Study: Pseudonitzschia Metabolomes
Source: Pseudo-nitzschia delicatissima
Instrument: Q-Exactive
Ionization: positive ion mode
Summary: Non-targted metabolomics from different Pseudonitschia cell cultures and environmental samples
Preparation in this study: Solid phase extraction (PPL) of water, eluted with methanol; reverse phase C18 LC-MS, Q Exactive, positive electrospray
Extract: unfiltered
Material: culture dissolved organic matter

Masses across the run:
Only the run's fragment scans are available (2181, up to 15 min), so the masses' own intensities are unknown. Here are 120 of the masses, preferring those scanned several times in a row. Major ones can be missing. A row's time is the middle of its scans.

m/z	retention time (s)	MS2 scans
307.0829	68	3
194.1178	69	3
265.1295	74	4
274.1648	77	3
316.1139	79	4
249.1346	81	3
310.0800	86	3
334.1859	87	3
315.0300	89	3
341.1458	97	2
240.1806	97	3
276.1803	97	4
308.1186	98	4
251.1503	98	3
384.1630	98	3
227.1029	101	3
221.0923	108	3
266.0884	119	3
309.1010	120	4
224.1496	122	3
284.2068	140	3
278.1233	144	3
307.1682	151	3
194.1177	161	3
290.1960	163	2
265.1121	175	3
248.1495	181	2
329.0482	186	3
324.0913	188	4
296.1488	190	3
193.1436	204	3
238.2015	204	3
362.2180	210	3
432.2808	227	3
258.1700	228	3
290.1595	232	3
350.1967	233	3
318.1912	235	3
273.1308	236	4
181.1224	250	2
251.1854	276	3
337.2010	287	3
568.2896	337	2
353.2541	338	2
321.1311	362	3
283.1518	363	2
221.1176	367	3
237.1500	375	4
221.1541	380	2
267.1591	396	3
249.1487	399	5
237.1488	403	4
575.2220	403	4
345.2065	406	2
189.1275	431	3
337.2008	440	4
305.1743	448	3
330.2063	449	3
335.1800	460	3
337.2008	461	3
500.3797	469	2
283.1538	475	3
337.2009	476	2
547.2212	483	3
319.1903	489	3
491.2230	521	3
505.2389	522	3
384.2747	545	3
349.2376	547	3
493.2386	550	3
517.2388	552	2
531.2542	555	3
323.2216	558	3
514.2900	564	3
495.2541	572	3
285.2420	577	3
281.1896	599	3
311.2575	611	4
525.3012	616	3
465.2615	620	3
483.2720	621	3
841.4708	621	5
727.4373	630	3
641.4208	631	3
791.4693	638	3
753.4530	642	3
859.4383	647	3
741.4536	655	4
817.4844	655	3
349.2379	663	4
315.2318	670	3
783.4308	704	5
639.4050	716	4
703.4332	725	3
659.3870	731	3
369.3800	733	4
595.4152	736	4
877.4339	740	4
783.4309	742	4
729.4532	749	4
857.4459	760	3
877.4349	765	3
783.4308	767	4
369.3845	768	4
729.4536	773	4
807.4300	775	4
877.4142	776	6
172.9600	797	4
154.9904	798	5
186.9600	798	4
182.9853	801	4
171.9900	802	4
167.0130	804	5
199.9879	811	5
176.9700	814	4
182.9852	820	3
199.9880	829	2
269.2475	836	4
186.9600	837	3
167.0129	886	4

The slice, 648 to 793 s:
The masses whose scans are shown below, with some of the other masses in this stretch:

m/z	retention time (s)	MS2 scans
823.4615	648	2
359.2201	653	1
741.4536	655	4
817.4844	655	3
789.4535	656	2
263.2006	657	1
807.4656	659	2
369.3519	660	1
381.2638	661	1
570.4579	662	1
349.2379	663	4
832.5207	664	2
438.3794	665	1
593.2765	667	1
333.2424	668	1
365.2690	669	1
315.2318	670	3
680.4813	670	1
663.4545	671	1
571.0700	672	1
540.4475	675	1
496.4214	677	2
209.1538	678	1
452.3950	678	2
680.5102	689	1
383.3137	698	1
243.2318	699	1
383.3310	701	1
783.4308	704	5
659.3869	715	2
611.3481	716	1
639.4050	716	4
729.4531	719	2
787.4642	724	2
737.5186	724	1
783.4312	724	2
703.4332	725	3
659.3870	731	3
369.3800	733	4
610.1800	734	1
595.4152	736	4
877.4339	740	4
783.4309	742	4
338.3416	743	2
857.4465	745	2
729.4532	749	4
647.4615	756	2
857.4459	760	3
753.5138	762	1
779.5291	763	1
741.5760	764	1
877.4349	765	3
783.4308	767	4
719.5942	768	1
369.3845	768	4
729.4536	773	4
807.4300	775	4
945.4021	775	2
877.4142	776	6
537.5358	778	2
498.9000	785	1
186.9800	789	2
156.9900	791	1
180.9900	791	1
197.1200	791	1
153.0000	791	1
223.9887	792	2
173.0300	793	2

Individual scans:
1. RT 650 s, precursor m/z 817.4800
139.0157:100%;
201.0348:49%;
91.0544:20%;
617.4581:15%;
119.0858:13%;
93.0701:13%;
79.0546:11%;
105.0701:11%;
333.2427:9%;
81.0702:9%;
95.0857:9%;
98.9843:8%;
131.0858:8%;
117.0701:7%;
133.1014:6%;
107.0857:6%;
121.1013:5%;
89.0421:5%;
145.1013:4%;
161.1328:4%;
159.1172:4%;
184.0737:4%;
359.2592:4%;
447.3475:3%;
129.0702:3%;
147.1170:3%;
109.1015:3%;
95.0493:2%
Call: Small ions: 133.1014 C10H13+, 131.0858 C10H11+, 119.0858 C9H11+, 117.0701 C9H9+, 107.0857 C8H11+, 105.0701 C8H9+, 95.0857 C7H11+, 93.0701 C7H9+, 91.0544 C7H7+, 81.0702 C6H9+, 79.0546 C6H7+. Commonly read as 91.0544 (benzyl or tropylium), though other structures fit.

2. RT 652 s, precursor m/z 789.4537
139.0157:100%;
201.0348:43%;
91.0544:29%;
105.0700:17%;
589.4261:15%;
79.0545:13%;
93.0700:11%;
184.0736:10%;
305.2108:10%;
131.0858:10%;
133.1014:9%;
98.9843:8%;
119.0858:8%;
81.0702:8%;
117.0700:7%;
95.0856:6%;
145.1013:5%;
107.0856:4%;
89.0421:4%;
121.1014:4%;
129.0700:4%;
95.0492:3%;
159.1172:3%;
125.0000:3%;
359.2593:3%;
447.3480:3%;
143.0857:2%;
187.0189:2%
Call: Small ions: 145.1013 C11H13+, 133.1014 C10H13+, 131.0858 C10H11+, 119.0858 C9H11+, 117.0700 C9H9+, 105.0700 C8H9+, 95.0856 C7H11+, 93.0700 C7H9+, 91.0544 C7H7+, 81.0702 C6H9+, 79.0545 C6H7+. Commonly read as 91.0544 (benzyl or tropylium), though other structures fit.

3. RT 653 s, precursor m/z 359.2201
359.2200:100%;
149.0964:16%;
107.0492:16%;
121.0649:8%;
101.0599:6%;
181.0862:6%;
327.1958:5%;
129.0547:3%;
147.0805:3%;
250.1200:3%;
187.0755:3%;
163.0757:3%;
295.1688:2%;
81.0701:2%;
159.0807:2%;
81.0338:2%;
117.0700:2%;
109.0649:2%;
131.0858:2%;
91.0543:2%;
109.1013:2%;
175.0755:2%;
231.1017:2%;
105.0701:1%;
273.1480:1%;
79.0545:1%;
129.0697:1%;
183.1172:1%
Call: Ion C22H31O4+, likely [M+H]+ of C22H30O4; structure open. (p = 0.76).
Peaks: 79.0545 = C6H7+; 81.0338 = C5H5O+; 81.0701 = C6H9+; 91.0543 = C7H7+; 101.0599 = C5H9O2+; 105.0701 = C8H9+; 107.0492 = C7H7O+; 109.0649 = C7H9O+; 109.1013 = C8H13+; 117.0700 = C9H9+; 121.0649 = C8H9O+; 129.0547 = C6H9O3+; 129.0697 = C10H9+; 131.0858 = C10H11+; 147.0805 = C10H11O+; 149.0964 = C10H13O+; 159.0807 = C11H11O+; 163.0757 = C10H11O2+ loss of C12H20O2; 175.0755 = C11H11O2+ loss of C11H20O2; 181.0862 = C10H13O3+ loss of C12H18O; 183.1172 = C14H15+ loss of C8H16O4; 187.0755 = C12H11O2+ loss of C10H20O2; 231.1017 = C14H15O3+ loss of C8H16O; 250.1200 = C14H18O4+•; 273.1480 = C17H21O3+ loss of C5H10O; 295.1688 = C20H23O2+; 327.1958 = C21H27O3+ loss of CH4O; 359.2200 = C22H31O4+ (precursor)

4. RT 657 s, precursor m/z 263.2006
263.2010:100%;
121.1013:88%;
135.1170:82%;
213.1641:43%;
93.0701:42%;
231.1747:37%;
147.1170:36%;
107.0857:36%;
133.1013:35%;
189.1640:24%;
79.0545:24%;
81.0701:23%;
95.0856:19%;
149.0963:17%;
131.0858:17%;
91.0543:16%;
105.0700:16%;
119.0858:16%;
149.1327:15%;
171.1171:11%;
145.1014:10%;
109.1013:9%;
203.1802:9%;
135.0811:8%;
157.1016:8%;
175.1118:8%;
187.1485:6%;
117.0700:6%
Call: Ion formula C17H27O2+; adduct and structure open. (p = 1.00).
Peaks: 79.0545 = C6H7+ loss of C11H20O2; 81.0701 = C6H9+ loss of C11H18O2; 91.0543 = C7H7+ loss of C10H20O2; 93.0701 = C7H9+ loss of C10H18O2; 95.0856 = C7H11+ loss of C10H16O2; 105.0700 = C8H9+ loss of C9H18O2; 107.0857 = C8H11+ loss of C9H16O2; 109.1013 = C8H13+ loss of C9H14O2; 117.0700 = C9H9+ loss of C8H18O2; 119.0858 = C9H11+ loss of C8H16O2; 121.1013 = C9H13+ loss of C8H14O2; 131.0858 = C10H11+ loss of C7H16O2; 133.1013 = C10H13+ loss of C7H14O2; 135.0811 = C9H11O+ loss of C8H16O; 135.1170 = C10H15+ loss of C7H12O2; 145.1014 = C11H13+ loss of C6H14O2; 147.1170 = C11H15+ loss of C6H12O2; 149.0963 = C10H13O+ loss of C7H14O; 149.1327 = C11H17+ loss of C6H10O2; 175.1118 = C12H15O+ loss of C5H12O; 187.1485 = C14H19+ loss of C3H8O2; 189.1640 = C14H21+ loss of C3H6O2; 203.1802 = C15H23+ loss of C2H4O2; 213.1641 = C16H21+; 231.1747 = C16H23O+ loss of CH4O; 263.2010 = C17H27O2+ (precursor)

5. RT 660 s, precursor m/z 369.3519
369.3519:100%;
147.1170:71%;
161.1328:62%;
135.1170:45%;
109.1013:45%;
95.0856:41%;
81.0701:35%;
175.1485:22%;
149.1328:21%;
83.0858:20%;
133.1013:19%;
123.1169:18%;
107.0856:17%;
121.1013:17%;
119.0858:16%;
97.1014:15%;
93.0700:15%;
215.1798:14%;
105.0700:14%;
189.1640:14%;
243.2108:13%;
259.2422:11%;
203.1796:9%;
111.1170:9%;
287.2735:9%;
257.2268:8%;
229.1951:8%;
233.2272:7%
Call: Ion formula C27H45+; adduct and structure open. (p = 1.00). Class: Steroids and steroid derivatives.
Peaks: 81.0701 = C6H9+; 83.0858 = C6H11+; 93.0700 = C7H9+; 95.0856 = C7H11+; 97.1014 = C7H13+; 105.0700 = C8H9+; 107.0856 = C8H11+; 109.1013 = C8H13+; 111.1170 = C8H15+; 119.0858 = C9H11+; 121.1013 = C9H13+; 123.1169 = C9H15+; 133.1013 = C10H13+; 135.1170 = C10H15+; 147.1170 = C11H15+; 149.1328 = C11H17+; 161.1328 = C12H17+; 175.1485 = C13H19+ loss of C14H26; 189.1640 = C14H21+ loss of C13H24; 203.1796 = C15H23+ loss of C12H22; 215.1798 = C16H23+ loss of C11H22; 229.1951 = C17H25+ loss of C10H20; 233.2272 = C17H29+ loss of C10H16; 243.2108 = C18H27+ loss of C9H18; 257.2268 = C19H29+ loss of C8H16; 259.2422 = C19H31+ loss of C8H14; 287.2735 = C21H35+ loss of C6H10; 369.3519 = C27H45+ (precursor)

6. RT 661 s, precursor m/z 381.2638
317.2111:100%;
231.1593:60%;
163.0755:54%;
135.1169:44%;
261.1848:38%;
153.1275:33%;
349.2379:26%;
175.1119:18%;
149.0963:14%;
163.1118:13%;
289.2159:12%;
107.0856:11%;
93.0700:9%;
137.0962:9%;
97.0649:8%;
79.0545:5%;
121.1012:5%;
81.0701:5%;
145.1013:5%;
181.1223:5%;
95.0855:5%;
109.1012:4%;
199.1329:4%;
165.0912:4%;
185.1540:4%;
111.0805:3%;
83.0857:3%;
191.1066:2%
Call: Ion formula C22H37O5+; adduct and structure open. (p = 0.91).
Peaks: 79.0545 = C6H7+; 81.0701 = C6H9+; 93.0700 = C7H9+; 95.0855 = C7H11+; 97.0649 = C6H9O+; 107.0856 = C8H11+; 109.1012 = C8H13+; 121.1012 = C9H13+; 135.1169 = C10H15+; 137.0962 = C9H13O+; 145.1013 = C11H13+; 149.0963 = C10H13O+; 153.1275 = C10H17O+; 163.0755 = C10H11O2+; 163.1118 = C11H15O+; 175.1119 = C12H15O+; 181.1223 = C11H17O2+; 199.1329 = C11H19O3+ loss of C11H18O2; 231.1593 = C12H23O4+ loss of C10H14O; 261.1848 = C17H25O2+ loss of C5H12O3; 289.2159 = C19H29O2+ loss of C3H8O3; 317.2111 = C20H29O3+; 349.2379 = C21H33O4+ loss of CH4O

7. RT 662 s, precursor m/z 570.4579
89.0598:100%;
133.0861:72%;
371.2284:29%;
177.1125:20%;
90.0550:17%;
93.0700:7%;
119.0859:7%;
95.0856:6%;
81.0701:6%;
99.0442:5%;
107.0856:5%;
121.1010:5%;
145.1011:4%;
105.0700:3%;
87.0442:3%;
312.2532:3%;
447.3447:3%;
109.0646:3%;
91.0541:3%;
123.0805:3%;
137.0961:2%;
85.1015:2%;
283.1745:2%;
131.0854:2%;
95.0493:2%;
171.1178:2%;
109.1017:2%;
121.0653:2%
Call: Ion C29H64NO9+, likely [M+NH4]+ of C29H60O9; structure open. (p = 0.91). Class: Organooxygen compounds.
Peaks: 81.0701 = C6H9+; 89.0598 = C4H9O2+; 93.0700 = C7H9+; 95.0856 = C7H11+; 99.0442 = C5H7O2+; 107.0856 = C8H11+; 119.0859 = C9H11+; 121.1010 = C9H13+; 133.0861 = C6H13O3+; 145.1011 = C11H13+; 177.1125 = C8H17O4+; 371.2284 = C16H35O9+ loss of C13H29N

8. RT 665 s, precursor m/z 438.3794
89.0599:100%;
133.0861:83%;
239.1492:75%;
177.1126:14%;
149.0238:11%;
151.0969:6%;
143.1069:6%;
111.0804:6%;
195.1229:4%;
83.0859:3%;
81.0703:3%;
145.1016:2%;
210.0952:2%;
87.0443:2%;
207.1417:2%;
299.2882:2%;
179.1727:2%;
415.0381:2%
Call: Ion C23H52NO6+, likely [M+NH4]+ of C23H48O6; structure open. (p = 0.94). Class: Organooxygen compounds.
Peaks: 111.0804 = C7H11O+; 143.1069 = C8H15O2+; 151.0969 = C6H15O4+; 239.1492 = C10H23O6+ loss of C13H29N

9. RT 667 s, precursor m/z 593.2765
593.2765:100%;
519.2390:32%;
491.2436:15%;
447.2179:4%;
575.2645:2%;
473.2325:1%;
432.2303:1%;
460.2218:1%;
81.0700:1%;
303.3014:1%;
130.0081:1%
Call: Ion C35H37N4O5+, likely [M+H]+ of C35H36N4O5; structure open. (p = 0.98). Class: Tetrapyrroles and derivatives.
Peaks: 447.2179 = C29H27N4O+ loss of C6H10O4; 491.2436 = C31H31N4O2+ loss of C4H6O3; 519.2390 = C32H31N4O3+ loss of C3H6O2; 575.2645 = C35H35N4O4+ loss of H2O; 593.2765 = C35H37N4O5+ (precursor)

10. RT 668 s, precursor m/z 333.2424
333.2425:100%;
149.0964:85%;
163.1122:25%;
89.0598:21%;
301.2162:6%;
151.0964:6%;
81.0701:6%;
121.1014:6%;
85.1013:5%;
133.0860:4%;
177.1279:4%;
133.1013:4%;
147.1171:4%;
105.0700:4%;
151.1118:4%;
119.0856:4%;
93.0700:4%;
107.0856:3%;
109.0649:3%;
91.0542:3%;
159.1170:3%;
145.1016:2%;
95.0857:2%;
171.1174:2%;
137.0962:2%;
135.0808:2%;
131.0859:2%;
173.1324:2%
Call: Ion formula C21H33O3+; adduct and structure open. (p = 1.00).
Peaks: 81.0701 = C6H9+; 85.1013 = C6H13+; 93.0700 = C7H9+; 105.0700 = C8H9+; 119.0856 = C9H11+; 121.1014 = C9H13+; 133.1013 = C10H13+; 147.1171 = C11H15+ loss of C10H18O3; 149.0964 = C10H13O+ loss of C11H20O2; 151.1118 = C10H15O+ loss of C11H18O2; 163.1122 = C11H15O+ loss of C10H18O2; 177.1279 = C12H17O+ loss of C9H16O2; 301.2162 = C20H29O2+ loss of CH4O; 333.2425 = C21H33O3+ (precursor)

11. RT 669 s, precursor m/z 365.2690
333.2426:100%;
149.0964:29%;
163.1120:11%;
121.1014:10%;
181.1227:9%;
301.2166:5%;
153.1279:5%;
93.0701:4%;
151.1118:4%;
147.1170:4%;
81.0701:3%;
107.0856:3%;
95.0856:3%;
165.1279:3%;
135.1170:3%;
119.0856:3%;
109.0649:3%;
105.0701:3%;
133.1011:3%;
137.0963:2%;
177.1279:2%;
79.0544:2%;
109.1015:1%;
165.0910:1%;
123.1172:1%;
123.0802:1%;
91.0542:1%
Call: Ion formula C22H37O4+; adduct and structure open. (p = 1.00).
Peaks: 93.0701 = C7H9+; 121.1014 = C9H13+; 149.0964 = C10H13O+; 153.1279 = C10H17O+; 163.1120 = C11H15O+; 181.1227 = C11H17O2+ loss of C11H20O2; 301.2166 = C20H29O2+; 333.2426 = C21H33O3+ loss of CH4O

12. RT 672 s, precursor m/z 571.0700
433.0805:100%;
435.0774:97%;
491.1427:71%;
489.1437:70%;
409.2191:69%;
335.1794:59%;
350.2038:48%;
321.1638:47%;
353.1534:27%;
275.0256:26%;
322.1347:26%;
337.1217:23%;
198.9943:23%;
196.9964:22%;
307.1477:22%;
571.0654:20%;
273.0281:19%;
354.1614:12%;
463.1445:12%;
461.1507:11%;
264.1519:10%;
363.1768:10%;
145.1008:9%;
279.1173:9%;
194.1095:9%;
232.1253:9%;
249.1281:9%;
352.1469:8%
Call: Small ions: 145.1008 C11H13+.

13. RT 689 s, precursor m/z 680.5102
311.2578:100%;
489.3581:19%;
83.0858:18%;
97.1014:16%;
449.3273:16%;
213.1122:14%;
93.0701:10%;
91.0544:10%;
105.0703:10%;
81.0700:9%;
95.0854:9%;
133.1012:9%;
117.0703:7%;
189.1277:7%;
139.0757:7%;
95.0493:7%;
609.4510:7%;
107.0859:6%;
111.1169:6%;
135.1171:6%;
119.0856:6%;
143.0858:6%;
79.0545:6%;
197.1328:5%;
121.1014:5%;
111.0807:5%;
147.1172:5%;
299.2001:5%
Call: Ion C39H70NO8+, likely [M+NH4]+ of C39H66O8; structure open. (p = 0.97).
Peaks: 79.0545 = C6H7+; 81.0700 = C6H9+; 83.0858 = C6H11+; 91.0544 = C7H7+; 93.0701 = C7H9+; 95.0493 = C6H7O+; 95.0854 = C7H11+; 97.1014 = C7H13+; 105.0703 = C8H9+; 107.0859 = C8H11+; 111.0807 = C7H11O+; 111.1169 = C8H15+; 117.0703 = C9H9+; 119.0856 = C9H11+; 121.1014 = C9H13+; 133.1012 = C10H13+; 135.1171 = C10H15+; 139.0757 = C8H11O2+; 143.0858 = C11H11+; 147.1172 = C11H15+; 189.1277 = C13H17O+; 197.1328 = C15H17+; 213.1122 = C11H17O4+; 299.2001 = C20H27O2+; 311.2578 = C19H35O3+; 449.3273 = C27H45O5+; 489.3581 = C30H49O5+ loss of C9H21NO3; 609.4510 = C39H61O5+

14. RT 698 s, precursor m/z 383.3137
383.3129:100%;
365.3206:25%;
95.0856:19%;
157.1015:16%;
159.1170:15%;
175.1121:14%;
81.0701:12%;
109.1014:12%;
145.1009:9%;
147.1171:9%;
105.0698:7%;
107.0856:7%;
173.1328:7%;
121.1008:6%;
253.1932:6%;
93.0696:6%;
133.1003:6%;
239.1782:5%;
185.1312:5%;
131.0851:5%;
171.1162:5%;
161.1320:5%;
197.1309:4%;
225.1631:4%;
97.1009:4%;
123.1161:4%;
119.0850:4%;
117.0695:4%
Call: Ion formula probably C21H44NaO4+. This ion alone may not settle the call.

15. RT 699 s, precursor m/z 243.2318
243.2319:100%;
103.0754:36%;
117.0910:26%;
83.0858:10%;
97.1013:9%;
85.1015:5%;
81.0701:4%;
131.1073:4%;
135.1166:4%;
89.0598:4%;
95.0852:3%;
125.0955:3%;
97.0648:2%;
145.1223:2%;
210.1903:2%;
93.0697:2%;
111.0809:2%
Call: Ion formula C15H31O2+; adduct and structure open. (p = 1.00).
Peaks: 81.0701 = C6H9+; 83.0858 = C6H11+ loss of C9H20O2; 85.1015 = C6H13+ loss of C9H18O2; 93.0697 = C7H9+; 95.0852 = C7H11+; 97.0648 = C6H9O+; 97.1013 = C7H13+ loss of C8H18O2; 103.0754 = C5H11O2+ loss of C10H20; 111.0809 = C7H11O+; 117.0910 = C6H13O2+ loss of C9H18; 125.0955 = C8H13O+; 131.1073 = C7H15O2+ loss of C8H16; 145.1223 = C8H17O2+ loss of C7H14; 243.2319 = C15H31O2+ (precursor)

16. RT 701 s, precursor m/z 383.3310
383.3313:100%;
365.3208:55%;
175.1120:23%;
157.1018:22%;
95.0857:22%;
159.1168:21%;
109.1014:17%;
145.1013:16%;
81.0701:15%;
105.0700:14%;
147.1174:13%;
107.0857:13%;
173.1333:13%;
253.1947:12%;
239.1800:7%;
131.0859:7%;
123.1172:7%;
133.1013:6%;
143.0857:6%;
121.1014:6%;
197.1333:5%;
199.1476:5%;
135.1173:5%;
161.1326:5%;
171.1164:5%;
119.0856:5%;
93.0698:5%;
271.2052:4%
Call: Ion formula C27H43O+; adduct and structure open. (p = 1.00). Class: Steroids and steroid derivatives.
Peaks: 81.0701 = C6H9+; 93.0698 = C7H9+; 95.0857 = C7H11+; 105.0700 = C8H9+; 107.0857 = C8H11+; 109.1014 = C8H13+; 119.0856 = C9H11+; 121.1014 = C9H13+; 123.1172 = C9H15+; 131.0859 = C10H11+; 133.1013 = C10H13+; 135.1173 = C10H15+; 143.0857 = C11H11+; 145.1013 = C11H13+; 147.1174 = C11H15+; 157.1018 = C12H13+; 159.1168 = C12H15+; 161.1326 = C12H17+; 171.1164 = C13H15+; 173.1333 = C13H17+; 175.1120 = C12H15O+; 197.1333 = C15H17+ loss of C12H26O; 199.1476 = C15H19+ loss of C12H24O; 239.1800 = C18H23+ loss of C9H20O; 253.1947 = C19H25+ loss of C8H18O; 271.2052 = C19H27O+ loss of C8H16; 365.3208 = C27H41+ loss of H2O; 383.3313 = C27H43O+ (precursor)

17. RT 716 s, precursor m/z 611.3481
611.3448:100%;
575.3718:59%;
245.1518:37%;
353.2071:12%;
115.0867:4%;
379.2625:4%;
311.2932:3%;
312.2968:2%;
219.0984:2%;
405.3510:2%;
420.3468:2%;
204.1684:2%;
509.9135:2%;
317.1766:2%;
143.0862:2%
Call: Losses from the precursor: HCl to 575.3718. Small ions: 115.0867 C5H11N2O+.

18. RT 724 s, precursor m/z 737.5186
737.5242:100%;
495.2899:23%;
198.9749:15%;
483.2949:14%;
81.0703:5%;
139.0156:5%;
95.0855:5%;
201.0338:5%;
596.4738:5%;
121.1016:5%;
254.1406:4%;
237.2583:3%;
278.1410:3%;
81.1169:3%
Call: Small ions: 121.1016 C9H13+, 95.0855 C7H11+, 81.0703 C6H9+.

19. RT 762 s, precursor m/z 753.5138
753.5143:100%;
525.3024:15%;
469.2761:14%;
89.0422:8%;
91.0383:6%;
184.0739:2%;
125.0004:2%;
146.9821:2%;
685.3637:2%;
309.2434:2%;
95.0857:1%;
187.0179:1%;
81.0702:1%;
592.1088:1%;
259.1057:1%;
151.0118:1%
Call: Small ions: 95.0857 C7H11+, 81.0702 C6H9+.

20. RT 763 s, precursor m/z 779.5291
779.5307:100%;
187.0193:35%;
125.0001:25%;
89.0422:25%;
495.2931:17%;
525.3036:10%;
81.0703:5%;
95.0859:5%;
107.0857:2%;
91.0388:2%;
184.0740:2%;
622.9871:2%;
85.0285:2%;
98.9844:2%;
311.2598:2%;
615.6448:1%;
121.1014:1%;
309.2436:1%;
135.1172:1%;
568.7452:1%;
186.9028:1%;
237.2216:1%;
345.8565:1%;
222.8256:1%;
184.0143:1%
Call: Small ions: 107.0857 C8H11+, 95.0859 C7H11+, 91.0388 C3H7O3+, 81.0703 C6H9+.

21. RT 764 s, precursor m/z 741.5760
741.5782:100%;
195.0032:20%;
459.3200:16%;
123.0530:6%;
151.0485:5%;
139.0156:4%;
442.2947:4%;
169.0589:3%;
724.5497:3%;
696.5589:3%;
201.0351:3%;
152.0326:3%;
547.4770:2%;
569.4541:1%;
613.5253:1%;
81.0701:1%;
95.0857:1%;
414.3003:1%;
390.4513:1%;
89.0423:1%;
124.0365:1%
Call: Losses from the precursor: NH3 to 724.5497. Small ions: 95.0857 C7H11+, 81.0701 C6H9+.

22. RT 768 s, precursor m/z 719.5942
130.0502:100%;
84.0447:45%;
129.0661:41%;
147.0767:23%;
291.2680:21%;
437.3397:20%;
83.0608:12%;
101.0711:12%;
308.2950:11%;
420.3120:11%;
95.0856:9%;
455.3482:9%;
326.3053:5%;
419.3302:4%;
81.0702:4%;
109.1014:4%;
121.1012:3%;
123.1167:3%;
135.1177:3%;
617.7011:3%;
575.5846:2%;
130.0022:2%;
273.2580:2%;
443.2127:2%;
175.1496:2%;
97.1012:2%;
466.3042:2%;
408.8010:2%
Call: Ion formula probably C43H79N2O6+. (p = 0.69).
Ranked candidates for C43H78N2O6 [M+H]+: CCCCCCCCC=CCCCCCCCC(=O)OC(CCCCCCCC=CCCCCCCCC)CC(=O)NC(CCC(N)=O)C(=O)O (in silico): 0.11; CCCCCCCCC=CCCCCCCCC(=O)OC(C=CCCCCCCCC)CCCCCCCCC(=O)NC(CCC(N)=O)C(=O)O (in silico): 0.03; CCCCCCC=CCCCCCCCC(=O)OC(CCCC=CCCCCCCCC)CCCCCCCC(=O)NC(CCC(N)=O)C(=O)O (in silico): 0.03; not listed: 0.83
Peaks: 81.0702 = C6H9+; 83.0608 = C4H7N2+; 84.0447 = C4H6NO+; 95.0856 = C7H11+; 101.0711 = C4H9N2O+; 129.0661 = C5H9N2O2+; 130.0502 = C5H8NO3+; 147.0767 = C5H11N2O3+; 291.2680 = C20H35O+; 308.2950 = C20H38NO+; 326.3053 = C20H40NO2+; 420.3120 = C25H42NO4+; 455.3482 = C25H47N2O5+

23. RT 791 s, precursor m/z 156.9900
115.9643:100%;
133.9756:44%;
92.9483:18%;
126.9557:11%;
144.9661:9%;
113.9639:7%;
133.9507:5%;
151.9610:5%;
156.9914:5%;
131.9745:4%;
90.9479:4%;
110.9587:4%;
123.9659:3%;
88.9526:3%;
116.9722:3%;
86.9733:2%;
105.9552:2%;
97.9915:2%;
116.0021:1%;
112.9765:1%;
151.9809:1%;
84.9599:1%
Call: Likely inorganic or metal-containing ion. (p = 0.80)

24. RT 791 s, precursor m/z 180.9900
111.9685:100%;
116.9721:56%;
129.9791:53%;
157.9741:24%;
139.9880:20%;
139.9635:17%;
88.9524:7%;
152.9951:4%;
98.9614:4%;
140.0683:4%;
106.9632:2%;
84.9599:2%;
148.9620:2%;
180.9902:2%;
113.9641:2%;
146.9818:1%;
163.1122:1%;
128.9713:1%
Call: Likely inorganic or metal-containing ion. (p = 0.80)

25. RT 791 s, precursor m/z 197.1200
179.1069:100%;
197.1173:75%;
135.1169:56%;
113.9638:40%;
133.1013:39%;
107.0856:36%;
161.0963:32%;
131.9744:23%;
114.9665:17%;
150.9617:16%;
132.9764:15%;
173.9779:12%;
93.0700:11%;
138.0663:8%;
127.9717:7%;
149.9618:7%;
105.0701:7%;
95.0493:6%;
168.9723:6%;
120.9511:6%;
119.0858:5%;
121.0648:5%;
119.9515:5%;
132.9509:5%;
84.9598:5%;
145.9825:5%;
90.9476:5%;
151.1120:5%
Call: Ion C11H17O3+, likely [M+H]+ of C11H16O3; structure open. (p = 0.84).
Ranked candidates for C11H16O3 [M+H]+: Loliolide, CC1(C)CC(O)CC2(C)OC(=O)C=C12: 0.14; not listed: 0.86
Peaks: 93.0700 = C7H9+ loss of C4H8O3; 95.0493 = C6H7O+ loss of C5H10O2; 105.0701 = C8H9+ loss of C3H8O3; 107.0856 = C8H11+ loss of C3H6O3; 119.0858 = C9H11+ loss of C2H6O3; 121.0648 = C8H9O+ loss of C3H8O2; 133.1013 = C10H13+ loss of CH2O2 + H2O; 135.1169 = C10H15+ loss of CH2O3; 151.1120 = C10H15O+ loss of CH2O2; 161.0963 = C11H13O+ loss of 2 H2O; 179.1069 = C11H15O2+ loss of H2O; 197.1173 = C11H17O3+ (precursor)

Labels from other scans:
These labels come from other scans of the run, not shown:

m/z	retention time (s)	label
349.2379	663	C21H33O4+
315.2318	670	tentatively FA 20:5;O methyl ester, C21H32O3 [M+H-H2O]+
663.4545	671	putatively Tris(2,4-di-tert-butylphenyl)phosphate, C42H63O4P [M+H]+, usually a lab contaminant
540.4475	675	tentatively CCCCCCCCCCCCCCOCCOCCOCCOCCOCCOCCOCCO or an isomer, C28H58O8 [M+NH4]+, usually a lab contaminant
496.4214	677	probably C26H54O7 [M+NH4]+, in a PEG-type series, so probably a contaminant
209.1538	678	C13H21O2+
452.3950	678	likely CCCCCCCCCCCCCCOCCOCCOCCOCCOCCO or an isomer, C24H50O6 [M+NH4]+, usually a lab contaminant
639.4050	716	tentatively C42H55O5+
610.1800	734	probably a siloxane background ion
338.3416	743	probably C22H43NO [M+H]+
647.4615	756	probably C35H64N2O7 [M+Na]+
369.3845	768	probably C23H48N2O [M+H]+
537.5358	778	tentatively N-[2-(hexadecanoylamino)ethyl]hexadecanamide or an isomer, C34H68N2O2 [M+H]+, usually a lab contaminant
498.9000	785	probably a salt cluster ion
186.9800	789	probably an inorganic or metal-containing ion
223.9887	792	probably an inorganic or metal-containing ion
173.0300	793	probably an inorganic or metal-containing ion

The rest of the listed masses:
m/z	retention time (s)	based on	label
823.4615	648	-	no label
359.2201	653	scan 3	probably C22H30O4 [M+H]+
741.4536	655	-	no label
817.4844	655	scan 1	no label
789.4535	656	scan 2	no label
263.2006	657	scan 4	C17H27O2+
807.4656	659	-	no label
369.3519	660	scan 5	C27H45+
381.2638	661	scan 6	C22H37O5+
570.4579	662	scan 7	probably C29H60O9 [M+NH4]+
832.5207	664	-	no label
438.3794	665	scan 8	probably C23H48O6 [M+NH4]+
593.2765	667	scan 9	probably C35H36N4O5 [M+H]+
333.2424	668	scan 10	C21H33O3+
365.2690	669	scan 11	C22H37O4+
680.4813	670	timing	probably [M+NH4]+ of the molecule that gives 663.4545 (putatively Tris(2,4-di-tert-butylphenyl)phosphate), usually a lab contaminant
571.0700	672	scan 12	no label
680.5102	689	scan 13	probably C39H66O8 [M+NH4]+
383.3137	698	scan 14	tentatively C21H44NaO4+
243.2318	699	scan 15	C15H31O2+
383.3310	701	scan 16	C27H43O+
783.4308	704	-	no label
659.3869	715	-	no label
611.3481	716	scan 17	no label
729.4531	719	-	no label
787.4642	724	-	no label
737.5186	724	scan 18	no label
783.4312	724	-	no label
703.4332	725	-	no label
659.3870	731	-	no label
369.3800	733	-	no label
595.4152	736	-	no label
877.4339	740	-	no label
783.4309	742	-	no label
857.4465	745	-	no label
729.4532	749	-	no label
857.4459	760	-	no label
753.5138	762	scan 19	no label
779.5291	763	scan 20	no label
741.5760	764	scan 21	no label
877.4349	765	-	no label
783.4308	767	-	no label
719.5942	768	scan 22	tentatively C43H79N2O6+
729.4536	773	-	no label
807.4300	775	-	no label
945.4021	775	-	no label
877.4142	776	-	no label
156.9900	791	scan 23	probably an inorganic or metal-containing ion
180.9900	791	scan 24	probably an inorganic or metal-containing ion
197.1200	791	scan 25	probably C11H16O3 [M+H]+
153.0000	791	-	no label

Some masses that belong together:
- At 671 s, 2 masses probably come from one molecule, putatively Tris(2,4-di-tert-butylphenyl)phosphate (C42H63O4P), usually a lab contaminant: 663.4545 [M+H]+ and 680.4813 [M+NH4]+.